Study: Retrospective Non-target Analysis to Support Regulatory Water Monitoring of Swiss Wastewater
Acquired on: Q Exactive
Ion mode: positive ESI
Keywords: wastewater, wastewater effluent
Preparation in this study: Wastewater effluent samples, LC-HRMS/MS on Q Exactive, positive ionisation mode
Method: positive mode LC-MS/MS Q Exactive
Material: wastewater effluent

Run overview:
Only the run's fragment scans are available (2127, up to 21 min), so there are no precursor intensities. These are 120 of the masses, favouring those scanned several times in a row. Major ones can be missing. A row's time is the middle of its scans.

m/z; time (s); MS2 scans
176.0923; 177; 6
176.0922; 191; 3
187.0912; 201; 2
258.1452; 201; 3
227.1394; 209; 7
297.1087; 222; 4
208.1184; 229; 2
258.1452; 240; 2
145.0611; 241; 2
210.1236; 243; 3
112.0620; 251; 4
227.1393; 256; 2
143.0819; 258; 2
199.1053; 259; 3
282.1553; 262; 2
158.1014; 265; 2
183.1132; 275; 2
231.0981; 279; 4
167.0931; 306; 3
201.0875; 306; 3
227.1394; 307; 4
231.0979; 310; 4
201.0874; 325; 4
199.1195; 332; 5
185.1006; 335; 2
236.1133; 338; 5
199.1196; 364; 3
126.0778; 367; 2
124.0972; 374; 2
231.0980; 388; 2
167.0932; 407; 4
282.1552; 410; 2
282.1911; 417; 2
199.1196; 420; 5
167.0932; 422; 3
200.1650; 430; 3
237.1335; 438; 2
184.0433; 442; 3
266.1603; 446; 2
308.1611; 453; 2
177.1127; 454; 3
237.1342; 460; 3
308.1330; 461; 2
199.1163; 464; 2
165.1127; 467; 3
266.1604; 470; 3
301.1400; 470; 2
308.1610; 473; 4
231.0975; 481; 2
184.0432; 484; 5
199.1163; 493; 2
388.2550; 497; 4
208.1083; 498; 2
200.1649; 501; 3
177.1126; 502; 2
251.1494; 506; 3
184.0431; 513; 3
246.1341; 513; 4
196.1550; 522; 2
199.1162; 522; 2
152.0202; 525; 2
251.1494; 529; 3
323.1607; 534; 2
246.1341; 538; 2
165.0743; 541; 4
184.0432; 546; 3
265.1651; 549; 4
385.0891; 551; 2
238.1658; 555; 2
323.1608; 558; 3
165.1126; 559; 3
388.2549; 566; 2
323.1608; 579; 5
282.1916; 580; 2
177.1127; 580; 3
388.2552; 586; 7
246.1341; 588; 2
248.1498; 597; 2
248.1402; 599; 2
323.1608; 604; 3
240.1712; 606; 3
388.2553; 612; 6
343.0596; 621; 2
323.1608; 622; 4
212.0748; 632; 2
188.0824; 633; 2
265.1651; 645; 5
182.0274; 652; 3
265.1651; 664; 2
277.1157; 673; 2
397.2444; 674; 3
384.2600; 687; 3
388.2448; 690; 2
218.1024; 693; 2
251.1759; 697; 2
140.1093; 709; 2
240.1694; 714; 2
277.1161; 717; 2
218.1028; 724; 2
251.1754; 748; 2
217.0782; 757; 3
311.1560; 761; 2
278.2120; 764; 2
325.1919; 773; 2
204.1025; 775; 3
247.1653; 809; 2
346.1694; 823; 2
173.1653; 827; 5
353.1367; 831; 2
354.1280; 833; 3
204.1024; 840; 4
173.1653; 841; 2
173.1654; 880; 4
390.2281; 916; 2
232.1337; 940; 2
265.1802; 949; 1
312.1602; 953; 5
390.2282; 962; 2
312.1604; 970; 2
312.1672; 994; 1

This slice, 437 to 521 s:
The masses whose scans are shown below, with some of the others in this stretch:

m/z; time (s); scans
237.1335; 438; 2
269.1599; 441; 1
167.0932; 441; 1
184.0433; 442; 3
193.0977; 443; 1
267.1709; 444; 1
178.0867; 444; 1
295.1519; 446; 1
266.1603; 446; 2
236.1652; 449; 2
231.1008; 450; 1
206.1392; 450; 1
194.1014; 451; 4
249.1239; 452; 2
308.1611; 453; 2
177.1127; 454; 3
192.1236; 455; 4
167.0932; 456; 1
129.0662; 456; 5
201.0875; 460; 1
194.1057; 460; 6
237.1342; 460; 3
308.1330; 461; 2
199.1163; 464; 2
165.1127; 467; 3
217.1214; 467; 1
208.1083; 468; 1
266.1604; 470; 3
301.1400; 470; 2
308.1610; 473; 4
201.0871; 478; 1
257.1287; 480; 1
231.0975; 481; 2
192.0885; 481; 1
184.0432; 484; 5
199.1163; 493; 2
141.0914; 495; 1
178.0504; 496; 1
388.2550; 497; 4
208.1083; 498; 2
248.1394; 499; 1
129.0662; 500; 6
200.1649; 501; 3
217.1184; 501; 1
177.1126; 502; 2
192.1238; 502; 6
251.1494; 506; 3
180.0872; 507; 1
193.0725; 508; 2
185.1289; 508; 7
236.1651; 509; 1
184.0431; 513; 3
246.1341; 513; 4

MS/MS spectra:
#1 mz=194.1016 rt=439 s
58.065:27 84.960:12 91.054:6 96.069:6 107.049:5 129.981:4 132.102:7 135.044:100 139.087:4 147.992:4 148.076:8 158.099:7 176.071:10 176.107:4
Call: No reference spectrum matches. No formula scored well. Fragments with one fitting formula: 132.102 C6H14NO2+, 91.054 C7H7+, 58.065 C3H8N+.

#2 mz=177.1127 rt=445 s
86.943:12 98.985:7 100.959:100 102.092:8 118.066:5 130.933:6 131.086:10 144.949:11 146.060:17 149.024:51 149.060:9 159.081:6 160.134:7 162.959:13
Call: Ion formula C8H17O4+; adduct and structure open. A better scan would help confirm this. Some main peaks are unassigned, so the spectrum may be mixed.

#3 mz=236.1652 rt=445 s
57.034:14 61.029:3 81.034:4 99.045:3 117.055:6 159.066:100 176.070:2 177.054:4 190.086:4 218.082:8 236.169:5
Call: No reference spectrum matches. No formula scored well. Fragments with one fitting formula: 57.034 C3H5O+.

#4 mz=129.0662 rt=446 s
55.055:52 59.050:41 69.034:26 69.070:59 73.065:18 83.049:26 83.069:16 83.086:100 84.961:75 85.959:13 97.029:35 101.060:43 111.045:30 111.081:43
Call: Ion formula C5H9N2O2+; adduct and structure open.

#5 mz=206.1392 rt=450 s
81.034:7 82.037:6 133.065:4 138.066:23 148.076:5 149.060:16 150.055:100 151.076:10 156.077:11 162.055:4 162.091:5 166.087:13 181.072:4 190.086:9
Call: Ion formula probably C9H20NO4+. This spectrum alone may not be enough to confirm it. Some main peaks are unassigned, so the spectrum may be mixed.

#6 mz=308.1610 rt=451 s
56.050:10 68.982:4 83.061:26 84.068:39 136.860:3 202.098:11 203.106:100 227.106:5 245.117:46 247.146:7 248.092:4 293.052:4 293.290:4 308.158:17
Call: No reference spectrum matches. Candidate ion formulas, none certain: C15H22N3O4+ 0.85. The first would be C15H21N3O4 as [M+H]+. Assuming C15H22N3O4+: assigned ions: 202.098 C11H12N3O+, 83.061 C4H7N2+, 56.050 C3H6N+.

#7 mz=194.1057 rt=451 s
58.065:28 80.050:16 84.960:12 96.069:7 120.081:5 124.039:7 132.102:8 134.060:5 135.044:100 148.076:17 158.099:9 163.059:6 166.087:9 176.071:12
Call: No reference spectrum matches. No formula scored well. Fragments with one fitting formula: 134.060 C8H8NO+, 124.039 C6H6NO2+, 120.081 C8H10N+, 58.065 C3H8N+.

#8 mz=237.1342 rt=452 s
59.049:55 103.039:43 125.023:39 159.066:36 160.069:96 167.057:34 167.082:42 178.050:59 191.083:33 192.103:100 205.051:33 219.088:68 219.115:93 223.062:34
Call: Ion formula probably C10H21O6+. A better scan would help confirm this.

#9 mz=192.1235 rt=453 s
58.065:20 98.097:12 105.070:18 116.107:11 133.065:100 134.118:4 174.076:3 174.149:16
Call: Ion formula probably C8H18NO4+. This spectrum alone may not be enough to confirm it.

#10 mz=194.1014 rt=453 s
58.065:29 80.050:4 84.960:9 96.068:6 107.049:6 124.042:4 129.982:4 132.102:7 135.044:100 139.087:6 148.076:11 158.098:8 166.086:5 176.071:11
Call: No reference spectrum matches. No formula scored well. Fragments with one fitting formula: 132.102 C6H14NO2+, 58.065 C3H8N+.

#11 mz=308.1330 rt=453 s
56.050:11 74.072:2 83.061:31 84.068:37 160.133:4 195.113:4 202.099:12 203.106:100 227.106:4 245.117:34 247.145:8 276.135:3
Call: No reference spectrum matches. No formula scored well. Fragments with one fitting formula: 83.061 C4H7N2+, 56.050 C3H6N+.

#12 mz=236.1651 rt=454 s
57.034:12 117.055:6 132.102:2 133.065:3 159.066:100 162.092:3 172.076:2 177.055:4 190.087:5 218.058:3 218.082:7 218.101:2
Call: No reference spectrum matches. No formula scored well. Fragments with one fitting formula: 57.034 C3H5O+.

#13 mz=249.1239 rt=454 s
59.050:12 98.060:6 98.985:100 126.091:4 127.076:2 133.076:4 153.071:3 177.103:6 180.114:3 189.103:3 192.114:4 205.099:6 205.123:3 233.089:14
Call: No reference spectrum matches. No formula scored well. Fragments with one fitting formula: 98.060 C5H8NO+, 59.050 C3H7O+.

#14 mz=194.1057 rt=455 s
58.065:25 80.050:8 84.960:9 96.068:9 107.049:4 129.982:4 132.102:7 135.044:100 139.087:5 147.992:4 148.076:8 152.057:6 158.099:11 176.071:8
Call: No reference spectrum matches. No formula scored well. Fragments with one fitting formula: 148.076 C9H10NO+, 139.087 C7H11N2O+, 58.065 C3H8N+.

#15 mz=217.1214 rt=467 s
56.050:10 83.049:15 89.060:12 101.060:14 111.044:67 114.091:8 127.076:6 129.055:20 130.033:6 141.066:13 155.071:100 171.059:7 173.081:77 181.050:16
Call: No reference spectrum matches. No formula scored well. Fragments with one fitting formula: 127.076 C7H11O2+, 111.044 C6H7O2+, 101.060 C5H9O2+, 89.060 C4H9O2+, 83.049 C5H7O+, 56.050 C3H6N+.

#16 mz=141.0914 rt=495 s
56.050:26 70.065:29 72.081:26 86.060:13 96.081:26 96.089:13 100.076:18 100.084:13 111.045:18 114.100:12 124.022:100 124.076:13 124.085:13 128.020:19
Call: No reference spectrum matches. No formula scored well. Fragments with one fitting formula: 111.045 C6H7O2+, 100.076 C5H10NO+, 96.081 C6H10N+, 86.060 C4H8NO+, 72.081 C4H10N+, 70.065 C4H8N+. Commonly read as 70.065 (proline immonium), though other structures fit.

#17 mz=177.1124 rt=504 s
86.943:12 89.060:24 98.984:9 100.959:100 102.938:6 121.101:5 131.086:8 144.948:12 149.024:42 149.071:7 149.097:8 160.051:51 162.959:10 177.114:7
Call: Ion formula probably C8H17O4+. This spectrum alone may not be enough to confirm it. Some main peaks are unassigned, so the spectrum may be mixed.

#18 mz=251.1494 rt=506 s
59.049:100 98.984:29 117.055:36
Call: Likely formula C11H22O6 ([M+H]+, ion C11H23O6+).
Peak assignments:
  117.055 C5H9O3+ (loss of C6H14O3)
  59.049 C3H7O+ (loss of C8H16O5)

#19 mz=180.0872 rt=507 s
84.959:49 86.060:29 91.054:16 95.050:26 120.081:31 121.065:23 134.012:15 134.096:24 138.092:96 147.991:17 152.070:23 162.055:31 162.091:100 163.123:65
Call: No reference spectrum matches. No formula scored well. Fragments with one fitting formula: 86.060 C4H8NO+.

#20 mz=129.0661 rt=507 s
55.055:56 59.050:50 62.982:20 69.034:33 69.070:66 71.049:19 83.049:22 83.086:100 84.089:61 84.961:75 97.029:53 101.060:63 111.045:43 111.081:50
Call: Ion formula C5H9N2O2+; adduct and structure open.

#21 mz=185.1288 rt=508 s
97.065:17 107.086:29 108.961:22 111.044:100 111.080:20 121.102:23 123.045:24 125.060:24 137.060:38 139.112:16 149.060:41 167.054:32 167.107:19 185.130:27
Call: Ion formula probably C9H17N2O2+.
Peak assignments:
  185.130 precursor
  125.060 C7H9O2+ (loss of C2H8N2)
  111.080 C7H11O+ (loss of C2H6N2O)
  111.044 C6H7O2+ (loss of C3H10N2)
  107.086 C8H11+ (loss of CH6N2O2)
  97.065 C6H9O+ (loss of C3H8N2O)

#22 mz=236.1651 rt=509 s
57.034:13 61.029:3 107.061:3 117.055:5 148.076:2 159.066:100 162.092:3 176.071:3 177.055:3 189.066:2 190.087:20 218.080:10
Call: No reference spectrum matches. No formula scored well. Fragments with one fitting formula: 57.034 C3H5O+.

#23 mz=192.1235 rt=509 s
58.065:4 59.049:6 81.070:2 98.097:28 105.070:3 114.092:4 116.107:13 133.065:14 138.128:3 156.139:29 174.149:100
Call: Ion formula probably C8H18NO4+. This spectrum alone may not be enough to confirm it.

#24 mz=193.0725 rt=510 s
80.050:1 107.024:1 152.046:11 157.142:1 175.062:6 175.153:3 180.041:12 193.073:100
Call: Ion formula C8H9N4O2+; adduct and structure open.
Peak assignments:
  193.073 precursor
  175.062 C8H7N4O+ (loss of H2O)
  152.046 C6H6N3O2+ (loss of C2H3N)
  107.024 C5H3N2O+ (loss of C3H6N2O)
  80.050 C5H6N+ (loss of C3H3N3O2)

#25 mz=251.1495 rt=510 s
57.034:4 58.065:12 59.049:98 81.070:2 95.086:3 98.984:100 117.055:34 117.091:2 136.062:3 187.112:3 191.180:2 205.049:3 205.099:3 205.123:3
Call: Likely formula C11H22O6 ([M+H]+, ion C11H23O6+).
Peak assignments:
  117.055 C5H9O3+ (loss of C6H14O3)
  59.049 C3H7O+ (loss of C8H16O5)

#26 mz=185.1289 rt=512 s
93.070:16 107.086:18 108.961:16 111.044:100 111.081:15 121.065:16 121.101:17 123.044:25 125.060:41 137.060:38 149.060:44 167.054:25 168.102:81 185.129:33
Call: Ion formula probably C9H17N2O2+.
Peak assignments:
  185.129 precursor
  168.102 C9H14NO2+ (loss of NH3)
  125.060 C7H9O2+ (loss of C2H8N2)
  121.065 C8H9O+
  111.081 C7H11O+ (loss of C2H6N2O)
  111.044 C6H7O2+ (loss of C3H10N2)
  107.086 C8H11+ (loss of CH6N2O2)
  93.070 C7H9+ (loss of C2H8N2O2)

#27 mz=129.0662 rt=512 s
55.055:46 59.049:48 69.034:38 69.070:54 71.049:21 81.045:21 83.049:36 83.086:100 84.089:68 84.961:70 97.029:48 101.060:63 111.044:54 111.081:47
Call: Ion formula C5H9N2O2+; adduct and structure open.

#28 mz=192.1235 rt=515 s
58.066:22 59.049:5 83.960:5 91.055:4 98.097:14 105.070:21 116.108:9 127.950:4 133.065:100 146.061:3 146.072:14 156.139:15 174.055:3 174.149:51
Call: Ion formula probably C8H18NO4+. This spectrum alone may not be enough to confirm it.

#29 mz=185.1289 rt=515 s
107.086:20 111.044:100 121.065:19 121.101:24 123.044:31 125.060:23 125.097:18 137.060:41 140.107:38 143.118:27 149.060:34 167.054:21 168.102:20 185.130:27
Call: Ion formula probably C9H17N2O2+.
Peak assignments:
  185.130 precursor
  168.102 C9H14NO2+ (loss of NH3)
  143.118 C7H15N2O+ (loss of C2H2O)
  140.107 C8H14NO+ (loss of CH3NO)
  125.097 C8H13O+ (loss of CH4N2O)
  125.060 C7H9O2+ (loss of C2H8N2)
  121.065 C8H9O+
  111.044 C6H7O2+ (loss of C3H10N2)
  107.086 C8H11+ (loss of CH6N2O2)

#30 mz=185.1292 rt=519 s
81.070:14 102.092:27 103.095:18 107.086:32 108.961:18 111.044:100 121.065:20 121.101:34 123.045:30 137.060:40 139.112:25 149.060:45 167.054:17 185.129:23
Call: Ion formula probably C9H17N2O2+.
Peak assignments:
  185.129 precursor
  121.065 C8H9O+
  111.044 C6H7O2+ (loss of C3H10N2)
  107.086 C8H11+ (loss of CH6N2O2)
  102.092 C5H12NO+ (loss of C4H5NO)
  81.070 C6H9+ (loss of C3H8N2O2)

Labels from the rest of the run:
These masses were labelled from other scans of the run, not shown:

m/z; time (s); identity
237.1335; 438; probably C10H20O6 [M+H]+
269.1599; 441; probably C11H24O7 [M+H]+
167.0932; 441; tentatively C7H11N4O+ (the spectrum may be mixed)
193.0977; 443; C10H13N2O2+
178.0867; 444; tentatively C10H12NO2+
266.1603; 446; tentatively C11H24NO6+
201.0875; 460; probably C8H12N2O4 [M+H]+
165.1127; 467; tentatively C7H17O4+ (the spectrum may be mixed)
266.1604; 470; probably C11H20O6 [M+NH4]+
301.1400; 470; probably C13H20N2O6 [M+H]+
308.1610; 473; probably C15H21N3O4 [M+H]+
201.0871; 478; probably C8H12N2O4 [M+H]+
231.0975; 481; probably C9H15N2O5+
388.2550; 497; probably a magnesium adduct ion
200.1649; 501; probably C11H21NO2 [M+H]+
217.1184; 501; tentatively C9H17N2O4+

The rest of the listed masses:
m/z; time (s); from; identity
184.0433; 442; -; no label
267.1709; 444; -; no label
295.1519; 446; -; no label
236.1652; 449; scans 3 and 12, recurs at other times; no label (perhaps background, or a peak's tail)
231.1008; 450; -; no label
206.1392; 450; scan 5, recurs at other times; tentatively C9H20NO4+ (the spectrum may be mixed) (perhaps background, or a peak's tail)
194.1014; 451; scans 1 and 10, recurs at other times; no label (perhaps background, or a peak's tail)
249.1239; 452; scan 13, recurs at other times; no label (perhaps background, or a peak's tail)
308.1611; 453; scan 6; no label
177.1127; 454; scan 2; probably C8H17O4+ (the spectrum may be mixed)
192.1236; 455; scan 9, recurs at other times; tentatively C8H18NO4+ (perhaps background, or a peak's tail)
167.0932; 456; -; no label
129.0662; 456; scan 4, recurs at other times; probably C5H9N2O2+ (perhaps background, or a peak's tail)
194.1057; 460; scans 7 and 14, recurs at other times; no label (perhaps background, or a peak's tail)
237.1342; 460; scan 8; tentatively C10H21O6+
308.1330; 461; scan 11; no label
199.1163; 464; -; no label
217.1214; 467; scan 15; no label
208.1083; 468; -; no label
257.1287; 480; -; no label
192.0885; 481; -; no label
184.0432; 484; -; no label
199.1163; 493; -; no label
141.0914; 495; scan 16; no label
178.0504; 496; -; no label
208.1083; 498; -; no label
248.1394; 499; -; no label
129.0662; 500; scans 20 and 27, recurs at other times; probably C5H9N2O2+ (perhaps background, or a peak's tail)
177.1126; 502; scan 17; tentatively C8H17O4+ (the spectrum may be mixed)
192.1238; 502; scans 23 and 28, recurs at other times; tentatively C8H18NO4+ (perhaps background, or a peak's tail)
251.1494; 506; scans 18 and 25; probably C11H22O6 [M+H]+
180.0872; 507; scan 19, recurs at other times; no label (perhaps background, or a peak's tail)
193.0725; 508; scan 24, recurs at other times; C8H9N4O2+ (perhaps background, or a peak's tail)
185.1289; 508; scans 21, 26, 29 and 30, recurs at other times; tentatively C9H17N2O2+ (perhaps background, or a peak's tail)
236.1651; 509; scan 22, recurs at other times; no label (perhaps background, or a peak's tail)
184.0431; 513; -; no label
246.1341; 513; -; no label